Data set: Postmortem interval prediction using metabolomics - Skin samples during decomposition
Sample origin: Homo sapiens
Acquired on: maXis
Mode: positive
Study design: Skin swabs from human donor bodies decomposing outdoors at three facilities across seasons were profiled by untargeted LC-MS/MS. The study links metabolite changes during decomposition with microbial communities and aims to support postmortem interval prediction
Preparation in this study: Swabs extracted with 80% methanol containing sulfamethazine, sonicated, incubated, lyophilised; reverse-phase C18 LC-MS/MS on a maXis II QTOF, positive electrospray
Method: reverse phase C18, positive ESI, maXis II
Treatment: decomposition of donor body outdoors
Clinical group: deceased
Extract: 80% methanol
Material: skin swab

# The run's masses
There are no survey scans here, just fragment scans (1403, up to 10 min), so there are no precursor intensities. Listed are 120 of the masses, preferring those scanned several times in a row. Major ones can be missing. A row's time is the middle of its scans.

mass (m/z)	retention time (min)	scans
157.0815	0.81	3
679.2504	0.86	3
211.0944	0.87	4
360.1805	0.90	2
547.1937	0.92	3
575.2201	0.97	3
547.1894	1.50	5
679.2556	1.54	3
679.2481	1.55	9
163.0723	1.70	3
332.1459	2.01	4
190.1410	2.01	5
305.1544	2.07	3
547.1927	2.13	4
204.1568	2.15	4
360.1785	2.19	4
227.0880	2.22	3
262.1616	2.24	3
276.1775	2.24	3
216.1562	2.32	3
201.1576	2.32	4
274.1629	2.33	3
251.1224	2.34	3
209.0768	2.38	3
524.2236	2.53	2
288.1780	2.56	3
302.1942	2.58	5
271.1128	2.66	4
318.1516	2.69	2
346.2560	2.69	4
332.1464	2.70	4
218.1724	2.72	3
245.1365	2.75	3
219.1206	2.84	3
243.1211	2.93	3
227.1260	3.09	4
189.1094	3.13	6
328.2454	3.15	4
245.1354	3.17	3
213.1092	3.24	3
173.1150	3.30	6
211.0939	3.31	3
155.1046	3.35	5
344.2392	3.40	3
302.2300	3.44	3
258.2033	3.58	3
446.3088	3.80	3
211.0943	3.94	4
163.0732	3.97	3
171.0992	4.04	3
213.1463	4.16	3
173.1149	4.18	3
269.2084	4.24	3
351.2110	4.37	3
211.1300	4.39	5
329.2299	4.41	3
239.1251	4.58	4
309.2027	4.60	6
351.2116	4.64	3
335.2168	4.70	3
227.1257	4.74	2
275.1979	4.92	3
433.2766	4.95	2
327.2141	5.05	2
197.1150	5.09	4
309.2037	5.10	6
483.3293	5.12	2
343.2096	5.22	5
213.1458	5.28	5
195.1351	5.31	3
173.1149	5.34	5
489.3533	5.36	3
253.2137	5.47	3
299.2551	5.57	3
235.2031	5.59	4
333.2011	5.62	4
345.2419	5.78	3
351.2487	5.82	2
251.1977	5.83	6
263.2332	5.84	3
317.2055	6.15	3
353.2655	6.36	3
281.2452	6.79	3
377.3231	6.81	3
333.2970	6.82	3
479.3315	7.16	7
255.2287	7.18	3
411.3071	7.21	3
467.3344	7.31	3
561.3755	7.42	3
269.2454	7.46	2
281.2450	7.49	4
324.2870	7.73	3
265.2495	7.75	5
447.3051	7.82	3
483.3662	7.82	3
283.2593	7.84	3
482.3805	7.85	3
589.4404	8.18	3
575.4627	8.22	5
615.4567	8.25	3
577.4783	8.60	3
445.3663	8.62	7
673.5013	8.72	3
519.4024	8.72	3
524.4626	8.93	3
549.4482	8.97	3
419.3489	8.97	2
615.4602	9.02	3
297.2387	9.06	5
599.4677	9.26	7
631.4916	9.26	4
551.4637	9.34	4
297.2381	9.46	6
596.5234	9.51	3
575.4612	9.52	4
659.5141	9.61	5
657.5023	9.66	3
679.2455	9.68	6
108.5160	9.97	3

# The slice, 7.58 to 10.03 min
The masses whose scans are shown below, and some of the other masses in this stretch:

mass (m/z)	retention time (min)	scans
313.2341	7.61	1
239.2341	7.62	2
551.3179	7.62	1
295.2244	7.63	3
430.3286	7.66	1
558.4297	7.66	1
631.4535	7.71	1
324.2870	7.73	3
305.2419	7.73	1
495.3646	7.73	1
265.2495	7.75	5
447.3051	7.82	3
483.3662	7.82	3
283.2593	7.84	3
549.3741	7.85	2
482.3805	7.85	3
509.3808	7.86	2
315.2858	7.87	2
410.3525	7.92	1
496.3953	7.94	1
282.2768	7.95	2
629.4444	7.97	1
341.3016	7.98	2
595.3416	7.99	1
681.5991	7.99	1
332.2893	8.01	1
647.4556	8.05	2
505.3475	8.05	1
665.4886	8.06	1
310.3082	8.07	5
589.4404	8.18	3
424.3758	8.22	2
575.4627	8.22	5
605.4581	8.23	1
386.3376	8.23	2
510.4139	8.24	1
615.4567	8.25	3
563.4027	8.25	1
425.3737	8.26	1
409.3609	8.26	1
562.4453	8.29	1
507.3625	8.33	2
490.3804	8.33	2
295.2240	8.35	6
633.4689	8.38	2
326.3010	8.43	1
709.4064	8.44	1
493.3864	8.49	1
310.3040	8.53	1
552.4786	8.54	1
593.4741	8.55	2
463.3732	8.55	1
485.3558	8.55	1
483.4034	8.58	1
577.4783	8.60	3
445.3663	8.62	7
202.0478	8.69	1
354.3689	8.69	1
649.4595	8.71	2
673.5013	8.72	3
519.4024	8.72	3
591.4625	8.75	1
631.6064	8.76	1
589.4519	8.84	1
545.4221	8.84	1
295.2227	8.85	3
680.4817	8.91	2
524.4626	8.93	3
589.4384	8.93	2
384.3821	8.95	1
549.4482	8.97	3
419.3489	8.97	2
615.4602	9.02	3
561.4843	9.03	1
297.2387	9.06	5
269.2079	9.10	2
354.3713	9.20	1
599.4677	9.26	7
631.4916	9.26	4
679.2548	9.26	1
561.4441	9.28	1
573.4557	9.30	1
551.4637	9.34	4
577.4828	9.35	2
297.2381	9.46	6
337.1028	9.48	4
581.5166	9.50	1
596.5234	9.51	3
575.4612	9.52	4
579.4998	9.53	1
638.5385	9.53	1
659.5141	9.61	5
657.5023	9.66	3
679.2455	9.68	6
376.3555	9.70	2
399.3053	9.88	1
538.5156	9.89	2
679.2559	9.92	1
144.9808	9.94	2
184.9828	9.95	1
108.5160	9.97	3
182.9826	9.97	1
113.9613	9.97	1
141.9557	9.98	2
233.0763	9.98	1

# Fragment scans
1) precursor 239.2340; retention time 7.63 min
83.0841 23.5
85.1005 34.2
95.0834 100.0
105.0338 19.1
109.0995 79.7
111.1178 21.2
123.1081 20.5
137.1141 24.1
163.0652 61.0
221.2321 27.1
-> Composition C16H31O+; not identified further. A better scan would help confirm this. Much of the strong signal is not assigned to this ion.

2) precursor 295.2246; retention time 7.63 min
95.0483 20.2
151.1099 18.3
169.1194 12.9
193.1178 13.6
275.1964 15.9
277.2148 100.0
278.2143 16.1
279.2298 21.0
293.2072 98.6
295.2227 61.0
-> Neutral losses: H2O to 277.2148. No formula scored well. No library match.

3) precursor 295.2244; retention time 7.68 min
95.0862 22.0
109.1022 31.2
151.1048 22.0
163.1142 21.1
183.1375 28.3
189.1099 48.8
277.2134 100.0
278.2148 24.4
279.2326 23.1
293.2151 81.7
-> Neutral losses: H2O to 277.2134. Low-mass fragments fit 109.1022 C8H13+, 95.0862 C7H11+. No formula scored well. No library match.

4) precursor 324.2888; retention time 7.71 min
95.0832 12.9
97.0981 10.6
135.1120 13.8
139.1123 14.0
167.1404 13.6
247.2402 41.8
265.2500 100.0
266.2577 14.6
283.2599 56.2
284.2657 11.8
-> Tentative composition C20H38NO2+. A better scan would help confirm this. (p = 0.82).
Peak formulas, by exact mass: 265.2500 C18H33O+ (C2H5NO lost) | 247.2402 C18H31+ (C2H7NO2 lost) | 139.1123 C9H15O+

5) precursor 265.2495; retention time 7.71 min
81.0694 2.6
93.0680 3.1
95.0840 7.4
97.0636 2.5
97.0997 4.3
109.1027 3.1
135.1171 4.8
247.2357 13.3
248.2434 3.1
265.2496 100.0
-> Tentative composition C18H33O+.

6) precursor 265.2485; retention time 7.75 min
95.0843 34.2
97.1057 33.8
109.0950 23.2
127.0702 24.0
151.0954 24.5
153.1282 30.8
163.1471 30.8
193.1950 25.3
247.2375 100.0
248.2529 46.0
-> Neutral losses: H2O to 247.2375. No formula scored well. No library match.

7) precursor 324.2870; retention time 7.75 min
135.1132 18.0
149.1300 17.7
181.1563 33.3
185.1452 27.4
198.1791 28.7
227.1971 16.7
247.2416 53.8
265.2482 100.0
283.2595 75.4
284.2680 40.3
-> Tentative composition C20H38NO2+. A better scan would help confirm this.

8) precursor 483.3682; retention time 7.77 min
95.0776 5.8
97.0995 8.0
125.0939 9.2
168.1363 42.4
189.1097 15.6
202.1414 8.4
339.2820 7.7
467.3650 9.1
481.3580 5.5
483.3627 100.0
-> Tentative composition C28H51O6+. Another ion of the same compound would help confirm this.

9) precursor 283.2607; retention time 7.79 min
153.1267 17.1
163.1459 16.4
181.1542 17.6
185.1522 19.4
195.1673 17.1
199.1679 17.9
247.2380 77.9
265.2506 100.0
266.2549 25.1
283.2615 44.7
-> Composition C18H35O2+; not identified further.

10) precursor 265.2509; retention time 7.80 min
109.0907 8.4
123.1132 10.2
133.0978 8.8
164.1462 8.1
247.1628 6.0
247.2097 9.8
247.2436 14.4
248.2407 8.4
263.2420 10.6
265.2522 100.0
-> Composition C18H33O+; not identified further. A better scan would help confirm this.

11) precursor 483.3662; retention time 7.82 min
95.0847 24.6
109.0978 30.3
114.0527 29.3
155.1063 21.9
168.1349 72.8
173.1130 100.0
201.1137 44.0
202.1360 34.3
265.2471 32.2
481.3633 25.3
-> Tentative composition C28H51O6+. Another ion of the same compound would help confirm this. Much of the strong signal is not assigned to this ion.

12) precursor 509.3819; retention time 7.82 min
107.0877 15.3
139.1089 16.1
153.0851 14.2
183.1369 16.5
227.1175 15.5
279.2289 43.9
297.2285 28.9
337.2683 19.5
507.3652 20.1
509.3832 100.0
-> Tentative composition C30H53O6+. A better scan would help confirm this.

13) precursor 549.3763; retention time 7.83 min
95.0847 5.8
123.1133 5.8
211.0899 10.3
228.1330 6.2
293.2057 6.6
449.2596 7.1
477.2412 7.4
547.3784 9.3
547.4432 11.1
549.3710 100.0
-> Composition C30H54NaO7+; not identified further. Another ion of the same compound would help confirm this.

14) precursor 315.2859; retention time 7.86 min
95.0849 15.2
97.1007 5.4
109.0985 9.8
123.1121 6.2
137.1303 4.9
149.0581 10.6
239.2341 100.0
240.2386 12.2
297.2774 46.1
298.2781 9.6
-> Tentative composition C19H39O3+. A better scan would help confirm this. Much of the strong signal is not assigned to this ion.

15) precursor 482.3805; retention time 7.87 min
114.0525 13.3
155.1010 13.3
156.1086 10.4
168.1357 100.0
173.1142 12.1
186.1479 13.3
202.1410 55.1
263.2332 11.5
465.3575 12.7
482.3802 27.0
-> Neutral losses: NH3 to 465.3575. No formula scored well. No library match.

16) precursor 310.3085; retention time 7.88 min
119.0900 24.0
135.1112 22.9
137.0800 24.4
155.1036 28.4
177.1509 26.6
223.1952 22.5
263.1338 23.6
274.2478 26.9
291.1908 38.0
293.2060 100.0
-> Tentative composition C20H40NO+. A better scan would help confirm this. Much of the strong signal is not assigned to this ion.

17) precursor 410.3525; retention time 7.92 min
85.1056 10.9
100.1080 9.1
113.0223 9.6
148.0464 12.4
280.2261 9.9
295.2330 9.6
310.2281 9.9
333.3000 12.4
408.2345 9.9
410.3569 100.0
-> No formula scored well. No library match.

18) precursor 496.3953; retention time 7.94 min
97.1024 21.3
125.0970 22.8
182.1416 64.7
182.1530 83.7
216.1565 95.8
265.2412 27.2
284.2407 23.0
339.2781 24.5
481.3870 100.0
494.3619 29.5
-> Low-mass fragments fit 97.1024 C7H13+. No formula scored well. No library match.

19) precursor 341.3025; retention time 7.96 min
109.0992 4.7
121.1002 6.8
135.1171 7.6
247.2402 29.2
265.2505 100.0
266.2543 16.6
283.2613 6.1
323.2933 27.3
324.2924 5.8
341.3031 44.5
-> Likely formula C21H40O3 ([M+H]+, ion C21H41O3+). (p = 0.93).
Peak formulas, by exact mass: 341.3031 precursor | 323.2933 C21H39O2+ (H2O lost) | 283.2613 C18H35O2+ (C3H6O lost) | 265.2505 C18H33O+ (C3H8O2 lost) | 247.2402 C18H31+ | 135.1171 C10H15+ | 121.1002 C9H13+

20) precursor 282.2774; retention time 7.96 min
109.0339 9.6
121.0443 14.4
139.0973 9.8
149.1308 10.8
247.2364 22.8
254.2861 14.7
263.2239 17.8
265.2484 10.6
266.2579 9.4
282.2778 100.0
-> Tentative composition C18H36NO+. A better scan would help confirm this.

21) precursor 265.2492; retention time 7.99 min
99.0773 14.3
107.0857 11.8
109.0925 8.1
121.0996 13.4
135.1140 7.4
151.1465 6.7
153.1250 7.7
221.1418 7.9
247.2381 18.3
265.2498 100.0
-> Tentative composition C18H33O+. A better scan would help confirm this.

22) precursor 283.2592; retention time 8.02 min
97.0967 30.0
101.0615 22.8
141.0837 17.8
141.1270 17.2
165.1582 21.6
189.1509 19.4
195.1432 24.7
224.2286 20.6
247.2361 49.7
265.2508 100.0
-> Composition C18H35O2+; not identified further. A better scan would help confirm this. Much of the strong signal is not assigned to this ion.

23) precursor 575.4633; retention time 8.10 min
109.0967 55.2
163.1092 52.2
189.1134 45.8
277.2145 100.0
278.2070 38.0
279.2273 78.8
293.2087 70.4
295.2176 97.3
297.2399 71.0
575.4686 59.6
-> Tentative composition C36H63O5+. A better scan would help confirm this. Much of the strong signal is not assigned to this ion.

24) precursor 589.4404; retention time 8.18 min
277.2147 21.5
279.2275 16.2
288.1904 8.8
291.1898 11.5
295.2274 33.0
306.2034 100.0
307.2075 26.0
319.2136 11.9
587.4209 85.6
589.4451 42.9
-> Formula candidates: C31H61N2O8+ 0.08. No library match.

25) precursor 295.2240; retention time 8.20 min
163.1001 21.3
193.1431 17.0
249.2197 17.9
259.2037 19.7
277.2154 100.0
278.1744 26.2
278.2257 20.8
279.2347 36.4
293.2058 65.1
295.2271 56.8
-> Tentative composition C18H31O3+. Much of the strong signal is not assigned to this ion.

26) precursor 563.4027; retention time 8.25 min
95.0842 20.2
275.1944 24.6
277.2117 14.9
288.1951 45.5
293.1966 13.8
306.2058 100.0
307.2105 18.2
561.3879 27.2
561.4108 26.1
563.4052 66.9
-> Formula candidates: C32H55N2O6+ 0.13. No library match.

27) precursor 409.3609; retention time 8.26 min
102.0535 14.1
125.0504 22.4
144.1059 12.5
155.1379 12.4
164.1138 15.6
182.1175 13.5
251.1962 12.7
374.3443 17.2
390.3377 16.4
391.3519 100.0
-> Neutral losses: H2O to 391.3519. Low-mass fragments fit 102.0535 C4H8NO2+. No formula scored well. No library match.

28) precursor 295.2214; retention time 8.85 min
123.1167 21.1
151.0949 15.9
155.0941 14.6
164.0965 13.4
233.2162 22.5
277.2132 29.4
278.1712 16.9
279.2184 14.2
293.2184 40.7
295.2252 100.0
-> Neutral losses: H2O to 277.2132. No formula scored well. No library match.

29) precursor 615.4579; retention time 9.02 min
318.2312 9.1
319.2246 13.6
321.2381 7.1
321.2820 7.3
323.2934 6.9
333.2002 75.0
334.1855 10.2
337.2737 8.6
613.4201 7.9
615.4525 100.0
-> Tentative composition C36H64NaO6+. (p = 0.58).
Peak formulas, by exact mass: 615.4525 precursor | 333.2002 C18H30NaO4+ | 321.2820 C21H37O2+ | 321.2381 C18H34NaO3+

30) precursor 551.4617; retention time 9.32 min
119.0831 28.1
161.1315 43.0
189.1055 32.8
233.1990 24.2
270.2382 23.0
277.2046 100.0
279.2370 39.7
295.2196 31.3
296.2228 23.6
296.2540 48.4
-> Tentative composition C34H63O5+. A better scan would help confirm this. Much of the strong signal is not assigned to this ion.

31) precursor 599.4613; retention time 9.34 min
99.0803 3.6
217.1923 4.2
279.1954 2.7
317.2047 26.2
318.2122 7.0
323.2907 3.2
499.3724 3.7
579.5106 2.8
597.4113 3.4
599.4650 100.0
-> Tentative composition C36H64NaO5+. Another ion of the same compound would help confirm this.

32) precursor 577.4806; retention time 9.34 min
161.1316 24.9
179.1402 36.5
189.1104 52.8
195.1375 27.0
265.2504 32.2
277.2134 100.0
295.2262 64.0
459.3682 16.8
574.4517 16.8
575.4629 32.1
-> Tentative composition C36H65O5+. (p = 0.63).
Peak formulas, by exact mass: 295.2262 C18H31O3+ | 277.2134 C18H29O2+ | 265.2504 C18H33O+ | 195.1375 C12H19O2+ | 189.1104 C9H17O4+ | 161.1316 C12H17+

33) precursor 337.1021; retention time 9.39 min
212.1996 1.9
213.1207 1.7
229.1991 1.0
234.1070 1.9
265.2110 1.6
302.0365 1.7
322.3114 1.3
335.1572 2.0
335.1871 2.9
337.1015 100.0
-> Tentative composition C18H18NaO5+. Another ion of the same compound would help confirm this.

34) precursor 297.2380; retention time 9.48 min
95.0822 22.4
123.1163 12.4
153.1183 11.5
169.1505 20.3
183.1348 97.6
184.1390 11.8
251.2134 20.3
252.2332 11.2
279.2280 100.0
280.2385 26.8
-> Tentative composition C18H33O3+. A better scan would help confirm this. Much of the strong signal is not assigned to this ion.

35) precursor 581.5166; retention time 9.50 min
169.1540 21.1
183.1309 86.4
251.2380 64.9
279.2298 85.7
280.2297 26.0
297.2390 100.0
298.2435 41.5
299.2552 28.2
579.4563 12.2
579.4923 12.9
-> Tentative composition C36H69O5+. A better scan would help confirm this. Much of the strong signal is not assigned to this ion.

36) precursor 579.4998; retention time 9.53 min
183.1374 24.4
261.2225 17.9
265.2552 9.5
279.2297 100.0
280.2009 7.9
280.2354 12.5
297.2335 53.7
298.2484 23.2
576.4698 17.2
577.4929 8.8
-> Tentative composition C36H67O5+. Another ion of the same compound would help confirm this. (p = 0.67).
Peak formulas, by exact mass: 279.2297 C18H31O2+ | 265.2552 C18H33O+ | 261.2225 C18H29O+ | 183.1374 C11H19O2+

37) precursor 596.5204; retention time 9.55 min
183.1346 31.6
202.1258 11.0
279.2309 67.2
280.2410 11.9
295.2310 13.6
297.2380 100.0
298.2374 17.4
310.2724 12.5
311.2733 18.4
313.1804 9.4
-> Tentative composition C36H70NO5+. Much of the strong signal is not assigned to this ion.

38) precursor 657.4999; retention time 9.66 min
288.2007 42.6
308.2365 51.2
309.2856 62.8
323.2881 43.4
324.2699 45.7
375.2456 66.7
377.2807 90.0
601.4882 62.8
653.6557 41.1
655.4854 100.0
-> Tentative composition C39H70NaO6+. Another ion of the same compound would help confirm this.

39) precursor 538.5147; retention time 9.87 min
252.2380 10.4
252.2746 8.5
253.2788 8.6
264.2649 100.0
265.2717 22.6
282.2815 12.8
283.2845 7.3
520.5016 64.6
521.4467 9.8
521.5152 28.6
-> Composition C34H68NO3+; not identified further. A better scan would help confirm this. Much of the strong signal is not assigned to this ion.

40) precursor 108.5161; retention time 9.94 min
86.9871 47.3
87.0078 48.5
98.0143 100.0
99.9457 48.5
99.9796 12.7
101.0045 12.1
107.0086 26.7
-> Likely inorganic or metal-containing ion. A better scan would help confirm this. (p = 0.74)

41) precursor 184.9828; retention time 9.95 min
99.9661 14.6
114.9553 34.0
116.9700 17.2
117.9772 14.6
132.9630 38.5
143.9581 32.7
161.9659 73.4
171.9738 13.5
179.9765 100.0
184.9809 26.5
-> Likely inorganic or metal-containing ion. A better scan would help confirm this. (p = 0.74)

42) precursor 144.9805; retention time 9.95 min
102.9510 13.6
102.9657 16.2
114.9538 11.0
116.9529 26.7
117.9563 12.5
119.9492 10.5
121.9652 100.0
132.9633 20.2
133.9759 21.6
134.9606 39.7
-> Likely inorganic or metal-containing ion. A better scan would help confirm this. (p = 0.75)

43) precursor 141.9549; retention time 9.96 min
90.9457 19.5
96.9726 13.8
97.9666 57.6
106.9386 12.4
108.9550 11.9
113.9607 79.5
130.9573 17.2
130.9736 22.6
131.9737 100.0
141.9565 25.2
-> Likely inorganic or metal-containing ion. (p = 0.80)

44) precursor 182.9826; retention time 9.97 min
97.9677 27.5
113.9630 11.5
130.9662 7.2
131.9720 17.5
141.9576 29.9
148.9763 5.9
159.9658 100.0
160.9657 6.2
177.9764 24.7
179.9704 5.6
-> Likely inorganic or metal-containing ion. (p = 0.80)

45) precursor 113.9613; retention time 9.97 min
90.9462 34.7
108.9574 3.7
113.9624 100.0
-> Likely inorganic or metal-containing ion. A better scan would help confirm this. (p = 0.55)

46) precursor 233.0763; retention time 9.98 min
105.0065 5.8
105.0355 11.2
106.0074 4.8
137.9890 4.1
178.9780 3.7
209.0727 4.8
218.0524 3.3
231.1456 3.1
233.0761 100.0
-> Tentative composition C11H14NaO4+. Another ion of the same compound would help confirm this.

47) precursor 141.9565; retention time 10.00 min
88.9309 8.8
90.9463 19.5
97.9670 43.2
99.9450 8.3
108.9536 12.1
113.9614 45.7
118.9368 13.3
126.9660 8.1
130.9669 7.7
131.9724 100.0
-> Likely inorganic or metal-containing ion. (p = 0.80)

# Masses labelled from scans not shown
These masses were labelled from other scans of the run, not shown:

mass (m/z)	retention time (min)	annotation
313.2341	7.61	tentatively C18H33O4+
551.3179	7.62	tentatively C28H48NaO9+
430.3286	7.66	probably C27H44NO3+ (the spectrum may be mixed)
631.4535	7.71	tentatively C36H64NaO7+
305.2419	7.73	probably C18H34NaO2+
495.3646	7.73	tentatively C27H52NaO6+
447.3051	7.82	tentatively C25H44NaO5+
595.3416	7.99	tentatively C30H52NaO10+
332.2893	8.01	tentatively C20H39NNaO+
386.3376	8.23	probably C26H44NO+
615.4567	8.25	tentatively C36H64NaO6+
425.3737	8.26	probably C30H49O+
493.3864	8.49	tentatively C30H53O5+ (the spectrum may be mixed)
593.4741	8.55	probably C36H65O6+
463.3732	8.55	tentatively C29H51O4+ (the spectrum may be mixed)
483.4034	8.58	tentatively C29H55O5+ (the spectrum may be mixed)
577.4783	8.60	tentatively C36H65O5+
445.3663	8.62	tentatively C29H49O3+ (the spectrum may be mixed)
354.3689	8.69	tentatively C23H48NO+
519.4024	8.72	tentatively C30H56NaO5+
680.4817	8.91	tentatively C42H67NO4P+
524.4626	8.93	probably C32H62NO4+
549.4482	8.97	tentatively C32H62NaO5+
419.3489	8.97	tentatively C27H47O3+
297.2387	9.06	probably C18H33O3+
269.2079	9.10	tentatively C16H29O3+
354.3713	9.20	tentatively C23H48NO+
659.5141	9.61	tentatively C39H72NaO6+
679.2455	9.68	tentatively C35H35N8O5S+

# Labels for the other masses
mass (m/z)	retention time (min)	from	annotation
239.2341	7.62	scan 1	probably C16H31O+ (the spectrum may be mixed)
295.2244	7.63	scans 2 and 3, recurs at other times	not assigned (perhaps background, or a peak's tail)
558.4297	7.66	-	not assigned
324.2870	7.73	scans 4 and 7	tentatively C20H38NO2+
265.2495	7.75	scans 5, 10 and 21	tentatively C18H33O+
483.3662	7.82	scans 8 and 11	tentatively C28H51O6+
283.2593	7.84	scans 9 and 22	probably C18H35O2+
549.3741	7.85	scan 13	probably C30H54NaO7+
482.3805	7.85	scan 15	not assigned
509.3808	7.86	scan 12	tentatively C30H53O6+
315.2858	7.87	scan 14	tentatively C19H39O3+ (the spectrum may be mixed)
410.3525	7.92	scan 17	not assigned
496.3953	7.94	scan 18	not assigned
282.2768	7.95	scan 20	tentatively C18H36NO+
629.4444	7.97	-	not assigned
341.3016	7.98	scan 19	probably C21H40O3 [M+H]+
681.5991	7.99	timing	probably [2M+H]+ of the molecule that gives 341.3016 (C21H40O3)
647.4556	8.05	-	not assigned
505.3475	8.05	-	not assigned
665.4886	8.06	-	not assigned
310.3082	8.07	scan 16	tentatively C20H40NO+ (the spectrum may be mixed)
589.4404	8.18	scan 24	not assigned
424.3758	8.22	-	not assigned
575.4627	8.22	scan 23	tentatively C36H63O5+ (the spectrum may be mixed)
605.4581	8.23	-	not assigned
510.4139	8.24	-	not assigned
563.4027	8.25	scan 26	not assigned
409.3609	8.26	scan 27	not assigned
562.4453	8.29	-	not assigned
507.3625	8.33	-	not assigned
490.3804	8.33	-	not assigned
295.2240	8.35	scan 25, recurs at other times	tentatively C18H31O3+ (the spectrum may be mixed) (perhaps background, or a peak's tail)
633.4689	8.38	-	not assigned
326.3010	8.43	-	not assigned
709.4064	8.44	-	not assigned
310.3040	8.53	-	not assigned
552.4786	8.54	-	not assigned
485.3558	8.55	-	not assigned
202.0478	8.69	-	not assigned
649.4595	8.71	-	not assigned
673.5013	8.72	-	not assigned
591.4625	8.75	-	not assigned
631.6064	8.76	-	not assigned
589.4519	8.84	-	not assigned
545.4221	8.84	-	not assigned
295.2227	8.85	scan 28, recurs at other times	not assigned (perhaps background, or a peak's tail)
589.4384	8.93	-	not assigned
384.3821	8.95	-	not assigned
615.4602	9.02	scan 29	tentatively C36H64NaO6+
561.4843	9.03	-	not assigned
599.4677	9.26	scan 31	tentatively C36H64NaO5+
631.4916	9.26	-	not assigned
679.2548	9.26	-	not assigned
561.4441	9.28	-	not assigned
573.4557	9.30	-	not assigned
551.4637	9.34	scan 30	tentatively C34H63O5+ (the spectrum may be mixed)
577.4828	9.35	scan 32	tentatively C36H65O5+
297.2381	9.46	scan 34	tentatively C18H33O3+ (the spectrum may be mixed)
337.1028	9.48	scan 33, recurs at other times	tentatively C18H18NaO5+ (perhaps background, or a peak's tail)
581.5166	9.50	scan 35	tentatively C36H69O5+ (the spectrum may be mixed)
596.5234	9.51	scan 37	tentatively C36H70NO5+ (the spectrum may be mixed)
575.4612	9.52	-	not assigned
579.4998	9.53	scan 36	tentatively C36H67O5+
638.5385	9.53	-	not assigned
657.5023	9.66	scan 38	tentatively C39H70NaO6+
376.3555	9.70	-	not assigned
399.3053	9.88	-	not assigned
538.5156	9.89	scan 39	probably C34H68NO3+ (the spectrum may be mixed)
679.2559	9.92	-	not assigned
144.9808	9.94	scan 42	probably an inorganic or metal-containing ion
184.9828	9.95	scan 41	probably an inorganic or metal-containing ion
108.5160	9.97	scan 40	probably an inorganic or metal-containing ion
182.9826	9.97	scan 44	probably an inorganic or metal-containing ion
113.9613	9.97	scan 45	probably an inorganic or metal-containing ion
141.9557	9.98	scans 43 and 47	probably an inorganic or metal-containing ion
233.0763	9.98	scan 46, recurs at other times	tentatively C11H14NaO4+ (perhaps background, or a peak's tail)

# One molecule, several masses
- At 7.98 min, 2 masses probably come from one molecule, C21H40O3: 341.3016 [M+H]+ and 681.5991 [2M+H]+.